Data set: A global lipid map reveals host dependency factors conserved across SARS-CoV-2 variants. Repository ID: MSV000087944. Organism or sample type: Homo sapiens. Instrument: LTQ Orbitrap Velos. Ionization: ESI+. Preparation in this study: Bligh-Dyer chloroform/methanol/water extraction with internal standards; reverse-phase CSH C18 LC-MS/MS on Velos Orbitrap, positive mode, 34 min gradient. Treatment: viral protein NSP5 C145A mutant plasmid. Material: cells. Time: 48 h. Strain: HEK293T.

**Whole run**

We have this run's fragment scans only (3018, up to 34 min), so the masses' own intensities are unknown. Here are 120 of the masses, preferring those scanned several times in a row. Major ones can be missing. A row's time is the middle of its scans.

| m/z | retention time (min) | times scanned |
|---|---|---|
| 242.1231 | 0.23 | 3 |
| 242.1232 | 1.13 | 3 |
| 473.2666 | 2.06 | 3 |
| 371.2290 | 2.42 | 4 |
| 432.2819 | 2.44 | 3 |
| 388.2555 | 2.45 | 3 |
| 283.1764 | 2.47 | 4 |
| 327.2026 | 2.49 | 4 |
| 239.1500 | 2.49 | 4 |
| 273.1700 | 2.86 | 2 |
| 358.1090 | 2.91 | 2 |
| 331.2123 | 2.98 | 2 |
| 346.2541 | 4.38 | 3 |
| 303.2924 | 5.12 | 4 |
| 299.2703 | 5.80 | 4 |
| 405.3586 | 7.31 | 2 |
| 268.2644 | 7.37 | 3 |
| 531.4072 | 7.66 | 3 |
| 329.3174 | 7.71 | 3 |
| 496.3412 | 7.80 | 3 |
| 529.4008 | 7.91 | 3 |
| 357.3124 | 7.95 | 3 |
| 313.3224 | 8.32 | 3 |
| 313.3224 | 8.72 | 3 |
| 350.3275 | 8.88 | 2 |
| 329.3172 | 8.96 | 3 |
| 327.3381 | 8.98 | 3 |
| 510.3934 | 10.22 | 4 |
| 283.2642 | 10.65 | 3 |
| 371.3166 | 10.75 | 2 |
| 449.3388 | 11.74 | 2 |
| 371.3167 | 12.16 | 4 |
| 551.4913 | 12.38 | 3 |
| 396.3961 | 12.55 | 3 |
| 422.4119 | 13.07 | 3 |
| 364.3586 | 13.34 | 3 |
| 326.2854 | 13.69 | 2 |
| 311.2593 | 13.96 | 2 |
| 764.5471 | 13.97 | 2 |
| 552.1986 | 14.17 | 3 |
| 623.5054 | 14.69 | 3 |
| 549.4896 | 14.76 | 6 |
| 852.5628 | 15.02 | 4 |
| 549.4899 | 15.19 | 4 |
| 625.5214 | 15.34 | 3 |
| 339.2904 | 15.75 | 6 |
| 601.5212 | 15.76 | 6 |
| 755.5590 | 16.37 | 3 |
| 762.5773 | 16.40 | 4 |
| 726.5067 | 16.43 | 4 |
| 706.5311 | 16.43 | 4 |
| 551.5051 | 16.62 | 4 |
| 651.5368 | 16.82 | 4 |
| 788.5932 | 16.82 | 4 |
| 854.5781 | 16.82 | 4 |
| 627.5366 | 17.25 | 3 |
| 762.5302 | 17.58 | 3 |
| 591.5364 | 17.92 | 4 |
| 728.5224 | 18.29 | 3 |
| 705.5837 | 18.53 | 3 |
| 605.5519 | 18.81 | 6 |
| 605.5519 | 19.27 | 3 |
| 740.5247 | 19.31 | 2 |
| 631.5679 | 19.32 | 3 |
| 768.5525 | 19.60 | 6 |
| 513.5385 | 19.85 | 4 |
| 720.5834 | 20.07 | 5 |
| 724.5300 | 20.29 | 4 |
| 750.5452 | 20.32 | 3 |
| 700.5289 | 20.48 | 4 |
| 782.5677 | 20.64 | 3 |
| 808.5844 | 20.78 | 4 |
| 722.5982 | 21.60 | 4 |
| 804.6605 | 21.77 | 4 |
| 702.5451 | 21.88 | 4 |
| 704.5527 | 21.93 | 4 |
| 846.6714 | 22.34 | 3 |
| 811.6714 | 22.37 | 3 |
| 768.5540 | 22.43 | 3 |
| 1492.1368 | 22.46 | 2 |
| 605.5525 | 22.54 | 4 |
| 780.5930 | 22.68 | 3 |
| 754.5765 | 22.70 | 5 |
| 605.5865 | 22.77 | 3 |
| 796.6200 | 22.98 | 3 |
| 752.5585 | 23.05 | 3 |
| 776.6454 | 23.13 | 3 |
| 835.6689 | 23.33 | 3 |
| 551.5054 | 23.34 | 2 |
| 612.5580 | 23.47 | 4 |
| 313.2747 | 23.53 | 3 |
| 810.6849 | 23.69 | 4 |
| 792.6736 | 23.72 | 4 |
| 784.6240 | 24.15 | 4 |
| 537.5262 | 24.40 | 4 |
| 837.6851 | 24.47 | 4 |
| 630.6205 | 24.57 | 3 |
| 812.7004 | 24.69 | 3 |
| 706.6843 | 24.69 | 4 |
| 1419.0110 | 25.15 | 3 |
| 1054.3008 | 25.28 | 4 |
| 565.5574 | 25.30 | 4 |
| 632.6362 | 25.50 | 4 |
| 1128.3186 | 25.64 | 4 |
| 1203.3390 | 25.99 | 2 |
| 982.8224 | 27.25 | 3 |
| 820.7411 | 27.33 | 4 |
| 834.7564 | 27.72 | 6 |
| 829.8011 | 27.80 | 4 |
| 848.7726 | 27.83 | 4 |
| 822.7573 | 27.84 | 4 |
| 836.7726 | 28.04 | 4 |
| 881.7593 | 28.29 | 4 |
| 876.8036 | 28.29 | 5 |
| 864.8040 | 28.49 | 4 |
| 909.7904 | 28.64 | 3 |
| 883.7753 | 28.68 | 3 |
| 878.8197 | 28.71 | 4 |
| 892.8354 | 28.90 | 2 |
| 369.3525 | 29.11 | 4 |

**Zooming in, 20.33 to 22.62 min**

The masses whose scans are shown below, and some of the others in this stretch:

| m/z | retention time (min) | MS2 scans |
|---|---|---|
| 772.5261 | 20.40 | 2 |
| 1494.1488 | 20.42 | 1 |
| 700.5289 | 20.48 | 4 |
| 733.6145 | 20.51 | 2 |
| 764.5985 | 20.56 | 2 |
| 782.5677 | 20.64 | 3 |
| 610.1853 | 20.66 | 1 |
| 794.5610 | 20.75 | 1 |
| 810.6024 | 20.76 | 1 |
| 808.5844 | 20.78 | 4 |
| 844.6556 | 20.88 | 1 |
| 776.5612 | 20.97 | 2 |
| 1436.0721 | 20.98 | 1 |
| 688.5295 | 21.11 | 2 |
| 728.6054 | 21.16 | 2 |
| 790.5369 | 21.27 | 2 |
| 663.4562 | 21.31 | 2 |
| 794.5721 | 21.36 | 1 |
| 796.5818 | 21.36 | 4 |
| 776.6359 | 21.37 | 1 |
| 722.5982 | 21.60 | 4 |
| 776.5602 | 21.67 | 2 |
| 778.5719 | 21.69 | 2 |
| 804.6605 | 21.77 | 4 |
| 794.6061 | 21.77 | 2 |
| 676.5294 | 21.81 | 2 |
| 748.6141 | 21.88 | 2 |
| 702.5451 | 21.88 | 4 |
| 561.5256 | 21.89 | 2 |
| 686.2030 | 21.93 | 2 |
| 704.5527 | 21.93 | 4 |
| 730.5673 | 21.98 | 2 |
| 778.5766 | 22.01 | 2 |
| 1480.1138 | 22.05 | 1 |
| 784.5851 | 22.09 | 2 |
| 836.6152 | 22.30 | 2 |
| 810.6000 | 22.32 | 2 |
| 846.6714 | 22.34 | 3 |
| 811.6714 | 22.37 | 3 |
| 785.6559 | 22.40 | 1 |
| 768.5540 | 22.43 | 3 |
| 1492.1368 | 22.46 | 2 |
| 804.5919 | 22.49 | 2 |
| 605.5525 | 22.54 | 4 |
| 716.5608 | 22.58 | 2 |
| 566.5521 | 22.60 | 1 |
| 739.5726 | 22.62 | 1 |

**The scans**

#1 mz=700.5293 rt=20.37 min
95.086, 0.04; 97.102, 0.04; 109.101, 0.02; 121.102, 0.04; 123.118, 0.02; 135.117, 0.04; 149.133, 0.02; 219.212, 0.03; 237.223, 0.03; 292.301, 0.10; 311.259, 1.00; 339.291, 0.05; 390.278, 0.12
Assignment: Likely the lipid PE O-34:3 (C39H74NO7P, [M+H]+).
Annotated peaks: m/z 292.301 C20H38N+ | m/z 311.259 C19H35O3+ | m/z 339.291 C21H39O3+ | m/z 390.278 C20H41NO4P+

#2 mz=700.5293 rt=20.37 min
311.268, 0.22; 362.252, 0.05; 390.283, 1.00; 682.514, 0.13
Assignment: Best ion formula, uncertain: C39H75NO7P+. A better scan would help confirm this.

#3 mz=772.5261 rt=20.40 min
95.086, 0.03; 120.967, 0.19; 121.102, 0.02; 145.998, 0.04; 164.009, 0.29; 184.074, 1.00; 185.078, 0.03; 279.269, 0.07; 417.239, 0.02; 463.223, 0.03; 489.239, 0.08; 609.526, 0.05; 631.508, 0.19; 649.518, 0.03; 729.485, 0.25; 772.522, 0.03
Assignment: Best ion formula, uncertain: C43H76NNaO7P+.
Annotated peaks: m/z 145.998 C2H6NNaO3P+ | m/z 164.009 C2H8NNaO4P+ | m/z 279.269 C19H35O+ | m/z 489.239 C25H39NaO6P+ | m/z 609.526 C41H69O3+ (loss of C2H7NNaO4P) | m/z 729.485 C41H71NaO7P+ (loss of C2H5N) | m/z 772.522 C43H76NNaO7P+ (precursor)

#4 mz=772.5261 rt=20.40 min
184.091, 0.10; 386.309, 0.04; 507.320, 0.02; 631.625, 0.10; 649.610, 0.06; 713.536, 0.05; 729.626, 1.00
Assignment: Best ion formula, uncertain: C43H76NNaO7P+. A better scan would help confirm this. Some main peaks are unassigned, so the spectrum may be mixed.

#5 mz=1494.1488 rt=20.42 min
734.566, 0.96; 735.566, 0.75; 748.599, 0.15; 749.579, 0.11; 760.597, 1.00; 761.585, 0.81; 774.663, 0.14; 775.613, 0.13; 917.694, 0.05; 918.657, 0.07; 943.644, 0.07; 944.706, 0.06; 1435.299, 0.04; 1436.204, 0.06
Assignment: Best ion formula, uncertain: C80H164N2NaO16P2+. This ion alone may not settle the call. Some main peaks are unassigned, so the spectrum may be mixed.

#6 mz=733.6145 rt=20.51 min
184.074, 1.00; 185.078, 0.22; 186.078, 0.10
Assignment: Best ion formula, uncertain: C41H84N2O6P+. What was isolated is the M+2 isotope of that ion.

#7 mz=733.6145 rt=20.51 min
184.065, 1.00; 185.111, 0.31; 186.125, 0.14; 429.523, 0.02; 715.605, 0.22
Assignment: Best ion formula, uncertain: C41H84N2O6P+. What was isolated is the M+2 isotope of that ion.

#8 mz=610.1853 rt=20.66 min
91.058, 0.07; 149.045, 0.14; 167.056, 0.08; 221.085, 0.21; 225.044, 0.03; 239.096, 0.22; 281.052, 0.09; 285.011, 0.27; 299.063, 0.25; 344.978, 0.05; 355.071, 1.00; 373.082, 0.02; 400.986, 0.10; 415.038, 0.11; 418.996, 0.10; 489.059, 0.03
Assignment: Reads as siloxane background ion.

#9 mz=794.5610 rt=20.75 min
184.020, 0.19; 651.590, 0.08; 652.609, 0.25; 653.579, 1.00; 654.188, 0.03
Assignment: Best ion formula, uncertain: C45H79NO8P+. What was isolated is the M+2 isotope of that ion.

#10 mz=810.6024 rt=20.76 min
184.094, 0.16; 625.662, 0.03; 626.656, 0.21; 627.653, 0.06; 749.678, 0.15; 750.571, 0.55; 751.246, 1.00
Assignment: Best ion formula, uncertain: C46H85NO8P+. Some main peaks are unassigned, so the spectrum may be mixed.

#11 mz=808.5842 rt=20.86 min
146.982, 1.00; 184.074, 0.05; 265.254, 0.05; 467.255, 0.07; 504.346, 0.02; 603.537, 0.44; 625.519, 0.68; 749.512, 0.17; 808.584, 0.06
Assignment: A weak lead: PC 36:2, C44H84NO8P, [M+Na]+. A better scan would help confirm this.
Annotated peaks: m/z 146.982 C2H5NaO4P+ | m/z 265.254 C18H33O+ | m/z 467.255 C23H41NaO6P+ | m/z 603.537 C39H71O4+ | m/z 749.512 C41H75NaO8P+ (loss of C3H9N) | m/z 808.584 C44H84NNaO8P+ (precursor)

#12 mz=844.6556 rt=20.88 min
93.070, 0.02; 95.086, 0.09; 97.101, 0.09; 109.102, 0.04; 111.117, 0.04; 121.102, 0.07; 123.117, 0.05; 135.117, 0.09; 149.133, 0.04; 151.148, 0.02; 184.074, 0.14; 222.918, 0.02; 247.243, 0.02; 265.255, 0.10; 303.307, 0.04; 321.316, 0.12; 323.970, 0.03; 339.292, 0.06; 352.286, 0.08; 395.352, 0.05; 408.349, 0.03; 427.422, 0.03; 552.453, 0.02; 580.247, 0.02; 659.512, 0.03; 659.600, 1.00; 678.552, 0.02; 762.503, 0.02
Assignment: Low-mass fragments fit 135.117 C10H15+, 123.117 C9H15+, 121.102 C9H13+, 97.101 C7H13+, 95.086 C7H11+.

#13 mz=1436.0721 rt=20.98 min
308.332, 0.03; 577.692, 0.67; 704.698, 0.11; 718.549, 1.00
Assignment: Best ion formula, uncertain: C78H153N2O16P2+. This ion alone may not settle the call. Some main peaks are unassigned, so the spectrum may be mixed.

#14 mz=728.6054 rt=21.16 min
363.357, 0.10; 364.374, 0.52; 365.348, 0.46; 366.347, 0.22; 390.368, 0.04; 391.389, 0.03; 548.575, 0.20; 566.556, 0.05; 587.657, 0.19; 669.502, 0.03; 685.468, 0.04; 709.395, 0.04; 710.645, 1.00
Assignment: The ion is C42H82NO8+. A better scan would help confirm this. Some main peaks are unassigned, so the spectrum may be mixed.

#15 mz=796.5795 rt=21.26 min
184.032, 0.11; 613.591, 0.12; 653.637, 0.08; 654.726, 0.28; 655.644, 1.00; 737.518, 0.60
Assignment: Best ion formula, uncertain: C45H81NO8P+. What was isolated is the M+2 isotope of that ion.

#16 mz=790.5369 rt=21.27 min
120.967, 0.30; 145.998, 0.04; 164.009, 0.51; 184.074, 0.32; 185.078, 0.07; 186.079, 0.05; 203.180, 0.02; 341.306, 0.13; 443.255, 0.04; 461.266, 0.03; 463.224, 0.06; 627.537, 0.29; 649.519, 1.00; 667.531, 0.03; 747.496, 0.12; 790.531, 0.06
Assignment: Best ion formula, uncertain: C43H78NNaO8P+. Class: Glycerophospholipids. A better scan would help confirm this.
Annotated peaks: m/z 164.009 C2H8NNaO4P+ | m/z 341.306 C21H41O3+ | m/z 443.255 C21H41NaO6P+ | m/z 463.224 C23H37NaO6P+ | m/z 627.537 C41H71O4+ (loss of C2H7NNaO4P) | m/z 747.496 C41H73NaO8P+ (loss of C2H5N) | m/z 790.531 C43H78NNaO8P+ (precursor)

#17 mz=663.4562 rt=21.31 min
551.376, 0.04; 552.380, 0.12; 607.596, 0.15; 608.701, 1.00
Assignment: The ion is C42H64O4P+. A better scan would help confirm this. Some main peaks are unassigned, so the spectrum may be mixed.

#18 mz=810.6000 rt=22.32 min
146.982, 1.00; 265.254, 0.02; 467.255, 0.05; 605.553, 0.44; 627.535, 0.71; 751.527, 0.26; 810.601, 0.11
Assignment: Best ion formula, uncertain: C44H86NNaO8P+. A better scan would help confirm this.
Annotated peaks: m/z 146.982 C2H5NaO4P+ | m/z 467.255 C23H41NaO6P+ | m/z 605.553 C39H73O4+ | m/z 627.535 C39H72NaO4+ (loss of C5H14NO4P) | m/z 751.527 C41H77NaO8P+ (loss of C3H9N) | m/z 810.601 C44H86NNaO8P+ (precursor)

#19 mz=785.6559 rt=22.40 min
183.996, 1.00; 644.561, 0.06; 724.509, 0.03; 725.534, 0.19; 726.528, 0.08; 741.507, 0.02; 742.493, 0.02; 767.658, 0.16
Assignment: Best ion formula, uncertain: C45H90N2O6P+.

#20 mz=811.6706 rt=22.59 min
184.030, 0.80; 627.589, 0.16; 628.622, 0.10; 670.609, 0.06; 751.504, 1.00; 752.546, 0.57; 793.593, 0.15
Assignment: Best ion formula, uncertain: C47H92N2O6P+. A better scan would help confirm this. Some main peaks are unassigned, so the spectrum may be mixed.

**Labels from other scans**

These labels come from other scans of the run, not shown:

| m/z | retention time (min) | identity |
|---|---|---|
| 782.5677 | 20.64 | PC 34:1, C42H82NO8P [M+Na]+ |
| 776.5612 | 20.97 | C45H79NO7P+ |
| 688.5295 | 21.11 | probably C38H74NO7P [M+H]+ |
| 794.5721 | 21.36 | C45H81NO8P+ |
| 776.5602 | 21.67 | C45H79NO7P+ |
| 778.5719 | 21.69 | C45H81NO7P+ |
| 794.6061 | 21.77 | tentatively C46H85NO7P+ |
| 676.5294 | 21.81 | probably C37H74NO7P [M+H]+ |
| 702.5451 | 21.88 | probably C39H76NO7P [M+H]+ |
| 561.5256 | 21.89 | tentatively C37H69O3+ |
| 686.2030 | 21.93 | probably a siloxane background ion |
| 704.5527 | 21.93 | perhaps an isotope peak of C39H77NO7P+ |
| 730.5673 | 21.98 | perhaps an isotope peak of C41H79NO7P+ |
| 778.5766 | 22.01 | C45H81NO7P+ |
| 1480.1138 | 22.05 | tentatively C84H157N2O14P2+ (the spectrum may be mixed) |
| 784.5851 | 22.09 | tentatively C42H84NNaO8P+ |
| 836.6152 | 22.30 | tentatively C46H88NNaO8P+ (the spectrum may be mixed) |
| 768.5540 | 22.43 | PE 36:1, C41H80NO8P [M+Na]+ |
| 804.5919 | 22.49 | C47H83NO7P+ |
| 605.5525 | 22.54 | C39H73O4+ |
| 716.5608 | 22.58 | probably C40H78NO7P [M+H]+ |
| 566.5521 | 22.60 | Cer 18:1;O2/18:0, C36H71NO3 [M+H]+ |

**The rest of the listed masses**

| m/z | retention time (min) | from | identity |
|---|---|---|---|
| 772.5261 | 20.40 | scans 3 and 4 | tentatively C43H76NNaO7P+ |
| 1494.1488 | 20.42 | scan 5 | tentatively C80H164N2NaO16P2+ (the spectrum may be mixed) |
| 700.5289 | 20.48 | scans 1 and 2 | likely PE O-34:3, C39H74NO7P [M+H]+ |
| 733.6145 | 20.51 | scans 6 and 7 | perhaps an isotope peak of C41H84N2O6P+ |
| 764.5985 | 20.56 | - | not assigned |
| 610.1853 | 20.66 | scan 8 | probably a siloxane background ion |
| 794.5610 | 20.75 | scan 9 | perhaps an isotope peak of C45H79NO8P+ |
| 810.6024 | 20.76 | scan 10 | tentatively C46H85NO8P+ (the spectrum may be mixed) |
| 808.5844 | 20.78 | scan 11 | tentatively PC 36:2, C44H84NO8P [M+Na]+ |
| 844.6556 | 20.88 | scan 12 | not assigned |
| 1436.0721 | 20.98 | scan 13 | tentatively C78H153N2O16P2+ (the spectrum may be mixed) |
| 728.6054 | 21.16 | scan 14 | probably C42H82NO8+ (the spectrum may be mixed) |
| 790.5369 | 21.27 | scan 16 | tentatively C43H78NNaO8P+ |
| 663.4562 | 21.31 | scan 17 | probably C42H64O4P+ (the spectrum may be mixed) |
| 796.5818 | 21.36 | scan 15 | perhaps an isotope peak of C45H81NO8P+ |
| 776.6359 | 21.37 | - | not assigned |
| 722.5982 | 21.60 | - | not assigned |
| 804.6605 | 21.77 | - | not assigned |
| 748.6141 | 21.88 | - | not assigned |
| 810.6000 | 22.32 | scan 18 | tentatively C44H86NNaO8P+ |
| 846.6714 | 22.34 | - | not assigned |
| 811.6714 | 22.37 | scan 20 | tentatively C47H92N2O6P+ (the spectrum may be mixed) |
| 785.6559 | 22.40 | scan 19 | tentatively C45H90N2O6P+ |
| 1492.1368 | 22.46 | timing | probably [2M+H]+ of the molecule that gives 768.5540 (PE 36:1) |
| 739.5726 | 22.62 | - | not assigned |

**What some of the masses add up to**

- At 22.43 min, 2 masses probably come from one molecule, PE 36:1 (C41H80NO8P): 768.5540 [M+Na]+ and 1492.1368 [2M+H]+.